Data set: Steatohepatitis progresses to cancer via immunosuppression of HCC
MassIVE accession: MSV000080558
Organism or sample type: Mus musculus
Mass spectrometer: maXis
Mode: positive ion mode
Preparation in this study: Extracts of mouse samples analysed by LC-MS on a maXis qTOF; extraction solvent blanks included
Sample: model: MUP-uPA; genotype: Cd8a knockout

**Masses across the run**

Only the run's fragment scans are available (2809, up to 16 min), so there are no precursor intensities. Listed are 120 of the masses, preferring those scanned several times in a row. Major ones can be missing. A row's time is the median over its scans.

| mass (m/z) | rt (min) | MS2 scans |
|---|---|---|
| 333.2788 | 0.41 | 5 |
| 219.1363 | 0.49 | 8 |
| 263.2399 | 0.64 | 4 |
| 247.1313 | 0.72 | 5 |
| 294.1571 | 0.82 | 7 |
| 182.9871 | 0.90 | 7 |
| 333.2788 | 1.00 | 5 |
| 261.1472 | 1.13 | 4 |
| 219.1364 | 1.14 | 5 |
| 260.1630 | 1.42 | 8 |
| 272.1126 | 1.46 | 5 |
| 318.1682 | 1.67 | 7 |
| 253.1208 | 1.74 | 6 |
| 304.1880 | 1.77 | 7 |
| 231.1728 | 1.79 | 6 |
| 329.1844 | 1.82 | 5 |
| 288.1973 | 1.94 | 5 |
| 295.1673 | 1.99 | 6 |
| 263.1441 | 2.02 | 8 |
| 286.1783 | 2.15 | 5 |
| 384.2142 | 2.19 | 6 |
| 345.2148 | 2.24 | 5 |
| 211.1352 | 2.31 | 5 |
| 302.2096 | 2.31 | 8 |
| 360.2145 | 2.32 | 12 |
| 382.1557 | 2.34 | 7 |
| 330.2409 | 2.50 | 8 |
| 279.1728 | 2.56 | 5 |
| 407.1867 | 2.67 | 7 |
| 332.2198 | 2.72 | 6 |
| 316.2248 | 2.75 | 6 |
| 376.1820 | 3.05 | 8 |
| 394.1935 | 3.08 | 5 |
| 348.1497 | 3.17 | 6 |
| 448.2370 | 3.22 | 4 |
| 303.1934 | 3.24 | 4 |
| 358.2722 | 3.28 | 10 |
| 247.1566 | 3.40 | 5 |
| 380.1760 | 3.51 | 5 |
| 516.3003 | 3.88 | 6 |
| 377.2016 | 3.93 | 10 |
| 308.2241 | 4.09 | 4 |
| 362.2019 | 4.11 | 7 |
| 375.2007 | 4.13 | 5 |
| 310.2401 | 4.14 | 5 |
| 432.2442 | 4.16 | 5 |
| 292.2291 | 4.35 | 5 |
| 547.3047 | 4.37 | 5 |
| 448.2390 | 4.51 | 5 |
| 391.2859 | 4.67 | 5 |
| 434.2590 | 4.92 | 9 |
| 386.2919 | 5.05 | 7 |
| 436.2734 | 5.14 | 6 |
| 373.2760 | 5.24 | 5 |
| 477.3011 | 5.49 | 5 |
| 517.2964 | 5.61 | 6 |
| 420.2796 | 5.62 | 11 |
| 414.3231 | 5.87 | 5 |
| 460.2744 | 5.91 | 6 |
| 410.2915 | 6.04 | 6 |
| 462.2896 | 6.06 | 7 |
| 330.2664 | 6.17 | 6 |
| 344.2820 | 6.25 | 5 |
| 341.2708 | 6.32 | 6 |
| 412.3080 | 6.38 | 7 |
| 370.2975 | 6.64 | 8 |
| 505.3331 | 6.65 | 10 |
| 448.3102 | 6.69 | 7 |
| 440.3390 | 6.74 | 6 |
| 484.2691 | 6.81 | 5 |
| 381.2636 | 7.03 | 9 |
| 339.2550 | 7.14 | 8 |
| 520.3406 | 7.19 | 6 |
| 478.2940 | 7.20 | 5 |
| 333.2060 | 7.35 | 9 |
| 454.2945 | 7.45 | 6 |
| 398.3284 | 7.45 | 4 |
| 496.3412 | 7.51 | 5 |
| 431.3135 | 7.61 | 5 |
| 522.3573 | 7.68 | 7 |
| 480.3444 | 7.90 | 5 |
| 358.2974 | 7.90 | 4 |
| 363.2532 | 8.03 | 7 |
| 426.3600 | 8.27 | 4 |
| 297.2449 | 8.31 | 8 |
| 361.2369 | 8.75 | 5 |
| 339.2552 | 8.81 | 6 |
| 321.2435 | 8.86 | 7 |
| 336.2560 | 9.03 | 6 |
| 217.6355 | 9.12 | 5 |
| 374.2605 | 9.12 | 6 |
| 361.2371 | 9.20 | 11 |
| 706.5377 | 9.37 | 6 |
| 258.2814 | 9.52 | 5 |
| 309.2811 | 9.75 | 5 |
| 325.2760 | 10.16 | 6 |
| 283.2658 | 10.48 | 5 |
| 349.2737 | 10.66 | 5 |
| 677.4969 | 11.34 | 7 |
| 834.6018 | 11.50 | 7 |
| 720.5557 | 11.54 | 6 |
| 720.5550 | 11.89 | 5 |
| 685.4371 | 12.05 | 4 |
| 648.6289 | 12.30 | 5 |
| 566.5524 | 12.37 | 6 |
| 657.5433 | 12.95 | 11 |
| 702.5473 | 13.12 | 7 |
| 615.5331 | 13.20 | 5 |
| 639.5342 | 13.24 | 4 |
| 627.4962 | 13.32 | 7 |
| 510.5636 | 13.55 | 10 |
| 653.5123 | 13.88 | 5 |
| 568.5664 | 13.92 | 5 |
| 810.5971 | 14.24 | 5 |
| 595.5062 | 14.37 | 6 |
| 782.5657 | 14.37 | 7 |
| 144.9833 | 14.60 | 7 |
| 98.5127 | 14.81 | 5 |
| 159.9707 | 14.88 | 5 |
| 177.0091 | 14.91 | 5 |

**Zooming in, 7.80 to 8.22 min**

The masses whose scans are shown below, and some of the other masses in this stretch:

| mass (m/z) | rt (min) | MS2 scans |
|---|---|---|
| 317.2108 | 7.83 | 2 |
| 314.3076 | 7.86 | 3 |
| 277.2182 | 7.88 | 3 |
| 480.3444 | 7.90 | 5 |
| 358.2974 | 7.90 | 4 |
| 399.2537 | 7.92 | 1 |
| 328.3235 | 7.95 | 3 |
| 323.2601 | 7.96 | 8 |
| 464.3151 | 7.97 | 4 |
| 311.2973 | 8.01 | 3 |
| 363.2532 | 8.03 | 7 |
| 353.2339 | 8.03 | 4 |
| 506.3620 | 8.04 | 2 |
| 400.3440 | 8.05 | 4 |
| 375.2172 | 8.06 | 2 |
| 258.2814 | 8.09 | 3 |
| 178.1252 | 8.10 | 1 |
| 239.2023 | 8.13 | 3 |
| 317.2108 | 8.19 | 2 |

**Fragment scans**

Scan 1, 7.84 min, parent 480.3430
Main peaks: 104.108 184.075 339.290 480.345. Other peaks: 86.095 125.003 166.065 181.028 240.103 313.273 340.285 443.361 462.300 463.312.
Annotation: C24H51NO6P+; most likely C24H50NO6P as [M+H]+. No structure assigned.
Peak formulas, by exact mass:
  480.345 C24H51NO6P+ (precursor)
  340.285 C20H38NO3+
  339.290 C21H39O3+
  313.273 C19H37O3+ loss of C5H14NO3P
  104.108 C5H14NO+

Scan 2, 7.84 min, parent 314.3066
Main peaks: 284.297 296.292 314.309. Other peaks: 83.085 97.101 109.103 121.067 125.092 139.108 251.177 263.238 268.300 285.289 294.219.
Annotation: Best ion formula, uncertain: C19H40NO2+.

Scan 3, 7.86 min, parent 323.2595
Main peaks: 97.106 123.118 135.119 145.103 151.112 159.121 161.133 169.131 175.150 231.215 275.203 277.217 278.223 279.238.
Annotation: Best ion formula, uncertain: C20H35O3+.

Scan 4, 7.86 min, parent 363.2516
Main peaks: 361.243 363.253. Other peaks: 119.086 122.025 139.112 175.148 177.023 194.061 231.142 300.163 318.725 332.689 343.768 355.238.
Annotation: Best ion formula, uncertain: C20H36NaO4+. This scan alone may not settle the call.

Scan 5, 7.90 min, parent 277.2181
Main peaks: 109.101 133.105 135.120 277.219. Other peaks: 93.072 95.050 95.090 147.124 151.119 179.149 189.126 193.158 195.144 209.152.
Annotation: Best ion formula, uncertain: C18H29O2+.

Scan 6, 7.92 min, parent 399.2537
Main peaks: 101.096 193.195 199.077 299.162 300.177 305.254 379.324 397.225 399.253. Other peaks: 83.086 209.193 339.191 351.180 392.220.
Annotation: [M+H]+ of C18H39O7P; best candidate, uncertain: Tri(butoxyethyl)phosphate, CCCCOCCOP(=O)(OCCOCCCC)OCCOCCCC.

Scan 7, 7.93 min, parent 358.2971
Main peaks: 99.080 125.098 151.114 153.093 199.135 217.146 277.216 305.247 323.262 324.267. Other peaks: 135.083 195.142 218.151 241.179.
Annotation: C20H40NO4+; most likely C20H36O4 as [M+NH4]+. No structure assigned.
Peak formulas, by exact mass:
  323.262 C20H35O3+ loss of H2O + NH3
  305.247 C20H33O2+ loss of 2 H2O + NH3
  277.216 C18H29O2+
  241.179 C14H25O3+ loss of C6H15NO
  217.146 C11H21O4+ loss of C9H19N
  199.135 C11H19O3+ loss of C9H21NO
  153.093 C9H13O2+
  151.114 C10H15O+
  135.083 C9H11O+
  125.098 C8H13O+
  99.080 C6H11O+

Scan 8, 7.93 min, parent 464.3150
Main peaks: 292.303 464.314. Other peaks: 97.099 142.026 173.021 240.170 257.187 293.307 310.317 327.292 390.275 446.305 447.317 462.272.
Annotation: A weak lead: LPE O-18:2, C23H46NO6P, [M+H]+.
Peak formulas, by exact mass:
  464.314 C23H47NO6P+ (precursor)
  446.305 C23H45NO5P+ loss of H2O
  390.275 C20H41NO4P+ loss of C3H6O2
  327.292 C20H39O3+ loss of C3H8NO3P
  292.303 C20H38N+ loss of C3H9O6P
  173.021 C3H10O6P+
  142.026 C2H9NO4P+

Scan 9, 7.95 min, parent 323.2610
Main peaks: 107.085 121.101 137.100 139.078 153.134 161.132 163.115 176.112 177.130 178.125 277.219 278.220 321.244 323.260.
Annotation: Best ion formula, uncertain: C20H35O3+. This scan alone may not settle the call.
Peak formulas, by exact mass:
  323.260 C20H35O3+ (precursor)
  277.219 C18H29O2+ loss of C2H6O
  177.130 C12H17O+ loss of C8H18O2
  163.115 C11H15O+ loss of C9H20O2
  161.132 C12H17+ loss of C8H18O3
  139.078 C8H11O2+ loss of C12H24O
  121.101 C9H13+
  107.085 C8H11+

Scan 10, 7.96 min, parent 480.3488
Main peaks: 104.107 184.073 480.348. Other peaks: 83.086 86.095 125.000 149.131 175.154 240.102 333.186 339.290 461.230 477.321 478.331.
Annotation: C24H51NO6P+; most likely C24H50NO6P as [M+H]+. No structure assigned. Likely class: Glycerophospholipids.
Peak formulas, by exact mass:
  480.348 C24H51NO6P+ (precursor)
  339.290 C21H39O3+
  184.073 C5H15NO4P+
  125.000 C2H6O4P+
  104.107 C5H14NO+
  86.095 C5H12N+
  83.086 C6H11+

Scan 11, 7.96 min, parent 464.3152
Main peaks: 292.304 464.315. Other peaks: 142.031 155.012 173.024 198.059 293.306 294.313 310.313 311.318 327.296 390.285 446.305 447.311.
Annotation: A weak lead: LPE O-18:2, C23H46NO6P, [M+H]+. This scan alone may not settle the call.
Peak formulas, by exact mass:
  464.315 C23H47NO6P+ (precursor)
  446.305 C23H45NO5P+ loss of H2O
  310.313 C20H40NO+ loss of C3H7O5P
  292.304 C20H38N+ loss of C3H9O6P

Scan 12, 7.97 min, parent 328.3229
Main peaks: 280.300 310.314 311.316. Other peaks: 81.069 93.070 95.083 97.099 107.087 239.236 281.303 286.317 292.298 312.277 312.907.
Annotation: C20H42NO2+; most likely C20H41NO2 as [M+H]+. No structure assigned.
Peak formulas, by exact mass:
  310.314 C20H40NO+ loss of H2O
  280.300 C19H38N+ loss of CH4O2
  239.236 C16H31O+ loss of C4H11NO
  107.087 C8H11+
  93.070 C7H9+
  81.069 C6H9+

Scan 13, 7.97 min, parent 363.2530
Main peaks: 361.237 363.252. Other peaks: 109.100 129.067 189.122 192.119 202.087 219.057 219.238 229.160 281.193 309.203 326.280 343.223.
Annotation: Best ion formula, uncertain: C22H35O4+. This scan alone may not settle the call.

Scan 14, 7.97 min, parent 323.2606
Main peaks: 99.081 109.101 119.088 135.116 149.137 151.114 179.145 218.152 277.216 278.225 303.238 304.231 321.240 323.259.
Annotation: Best ion formula, uncertain: C20H35O3+.

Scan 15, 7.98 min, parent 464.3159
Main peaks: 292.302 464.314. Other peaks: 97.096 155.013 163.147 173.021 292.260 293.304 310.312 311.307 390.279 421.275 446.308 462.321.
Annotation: A weak lead: LPE O-18:2, C23H46NO6P, [M+H]+. This scan alone may not settle the call.
Peak formulas, by exact mass:
  464.314 C23H47NO6P+ (precursor)
  446.308 C23H45NO5P+ loss of H2O
  421.275 C21H42O6P+ loss of C2H5N
  390.279 C20H41NO4P+ loss of C3H6O2
  310.312 C20H40NO+ loss of C3H7O5P
  292.302 C20H38N+ loss of C3H9O6P
  173.021 C3H10O6P+

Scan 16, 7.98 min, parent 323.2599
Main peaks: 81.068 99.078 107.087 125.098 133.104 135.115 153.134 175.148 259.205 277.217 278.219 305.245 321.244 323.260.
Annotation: Best ion formula, uncertain: C20H35O3+.

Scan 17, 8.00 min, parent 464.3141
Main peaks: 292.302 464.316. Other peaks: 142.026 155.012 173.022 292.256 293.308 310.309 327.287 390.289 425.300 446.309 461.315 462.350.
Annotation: A weak lead: LPE O-18:2, C23H46NO6P, [M+H]+.
Peak formulas, by exact mass:
  464.316 C23H47NO6P+ (precursor)
  446.309 C23H45NO5P+ loss of H2O
  310.309 C20H40NO+ loss of C3H7O5P
  292.302 C20H38N+ loss of C3H9O6P
  173.022 C3H10O6P+
  142.026 C2H9NO4P+

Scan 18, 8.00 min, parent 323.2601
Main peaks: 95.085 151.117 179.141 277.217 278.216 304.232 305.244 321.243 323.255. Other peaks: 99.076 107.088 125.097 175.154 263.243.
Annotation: Best ion formula, uncertain: C20H35O3+.

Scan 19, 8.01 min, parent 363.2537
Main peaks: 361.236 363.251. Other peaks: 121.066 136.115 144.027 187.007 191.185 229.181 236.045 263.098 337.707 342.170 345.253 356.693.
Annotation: Best ion formula, uncertain: C22H35O4+. This scan alone may not settle the call.

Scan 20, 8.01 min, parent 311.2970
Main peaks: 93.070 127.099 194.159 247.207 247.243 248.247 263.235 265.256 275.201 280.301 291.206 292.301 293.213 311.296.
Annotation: Best ion formula, uncertain: C20H39O2+. This scan alone may not settle the call.

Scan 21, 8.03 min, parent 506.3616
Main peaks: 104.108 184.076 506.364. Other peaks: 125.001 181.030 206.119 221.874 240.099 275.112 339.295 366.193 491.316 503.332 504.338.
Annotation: A weak lead: LPC O-18:2, C26H52NO6P, [M+H]+.
Peak formulas, by exact mass:
  506.364 C26H53NO6P+ (precursor)
  240.099 C8H19NO5P+
  206.119 C12H16NO2+
  125.001 C2H6O4P+
  104.108 C5H14NO+

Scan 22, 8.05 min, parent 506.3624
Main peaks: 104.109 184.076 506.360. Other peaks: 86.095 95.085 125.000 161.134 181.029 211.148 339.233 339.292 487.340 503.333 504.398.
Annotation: C26H53NO6P+; most likely C26H52NO6P as [M+H]+. No structure assigned. Likely class: Glycerophospholipids.
Peak formulas, by exact mass:
  506.360 C26H53NO6P+ (precursor)
  339.292 C21H39O3+ loss of C5H14NO3P
  339.233 C16H36O5P+ loss of C10H17NO
  161.134 C12H17+
  125.000 C2H6O4P+
  104.109 C5H14NO+
  95.085 C7H11+

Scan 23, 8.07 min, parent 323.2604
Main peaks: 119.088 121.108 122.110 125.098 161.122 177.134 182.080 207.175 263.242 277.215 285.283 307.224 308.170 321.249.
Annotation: Best ion formula, uncertain: C20H35O3+. This scan alone may not settle the call. Some main peaks are unassigned, so the spectrum may be mixed.

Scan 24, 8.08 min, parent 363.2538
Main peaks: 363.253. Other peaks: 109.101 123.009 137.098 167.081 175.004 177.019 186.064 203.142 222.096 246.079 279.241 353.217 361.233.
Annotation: Best ion formula, uncertain: C22H35O4+. This scan alone may not settle the call.

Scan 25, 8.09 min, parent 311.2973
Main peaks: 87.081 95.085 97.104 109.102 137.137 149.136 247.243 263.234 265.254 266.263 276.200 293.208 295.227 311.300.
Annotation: Best ion formula, uncertain: C20H39O2+. This scan alone may not settle the call. Some main peaks are unassigned, so the spectrum may be mixed.

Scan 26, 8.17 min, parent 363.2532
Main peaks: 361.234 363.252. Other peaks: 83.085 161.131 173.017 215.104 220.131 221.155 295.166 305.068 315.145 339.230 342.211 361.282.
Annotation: Best ion formula, uncertain: C22H35O4+. This scan alone may not settle the call.

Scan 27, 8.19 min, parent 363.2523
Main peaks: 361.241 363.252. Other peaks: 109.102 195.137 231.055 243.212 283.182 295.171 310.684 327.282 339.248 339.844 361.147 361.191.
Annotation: Best ion formula, uncertain: C22H35O4+. This scan alone may not settle the call.

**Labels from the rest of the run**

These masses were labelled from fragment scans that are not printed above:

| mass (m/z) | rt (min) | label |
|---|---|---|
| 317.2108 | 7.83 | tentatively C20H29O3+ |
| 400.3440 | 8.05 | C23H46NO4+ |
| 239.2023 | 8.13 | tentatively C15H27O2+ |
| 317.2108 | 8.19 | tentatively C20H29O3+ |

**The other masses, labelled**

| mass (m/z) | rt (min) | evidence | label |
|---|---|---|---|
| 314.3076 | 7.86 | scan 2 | tentatively C19H40NO2+ |
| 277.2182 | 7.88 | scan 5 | tentatively C18H29O2+ |
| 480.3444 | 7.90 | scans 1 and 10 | probably C24H50NO6P [M+H]+ |
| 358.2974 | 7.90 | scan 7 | probably C20H36O4 [M+NH4]+ |
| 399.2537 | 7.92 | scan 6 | tentatively Tri(butoxyethyl)phosphate, C18H39O7P [M+H]+, usually a lab contaminant |
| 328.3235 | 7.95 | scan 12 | probably C20H41NO2 [M+H]+ |
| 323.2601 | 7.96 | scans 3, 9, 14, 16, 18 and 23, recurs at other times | tentatively C20H35O3+ (perhaps background, or a peak's tail) |
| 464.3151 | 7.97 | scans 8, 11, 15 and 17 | tentatively LPE O-18:2, C23H46NO6P [M+H]+ |
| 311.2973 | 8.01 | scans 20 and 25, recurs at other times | tentatively C20H39O2+ (perhaps background, or a peak's tail) |
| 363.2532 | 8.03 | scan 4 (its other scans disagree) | tentatively C20H36NaO4+ |
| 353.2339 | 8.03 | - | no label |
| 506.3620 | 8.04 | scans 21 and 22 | tentatively LPC O-18:2, C26H52NO6P [M+H]+ |
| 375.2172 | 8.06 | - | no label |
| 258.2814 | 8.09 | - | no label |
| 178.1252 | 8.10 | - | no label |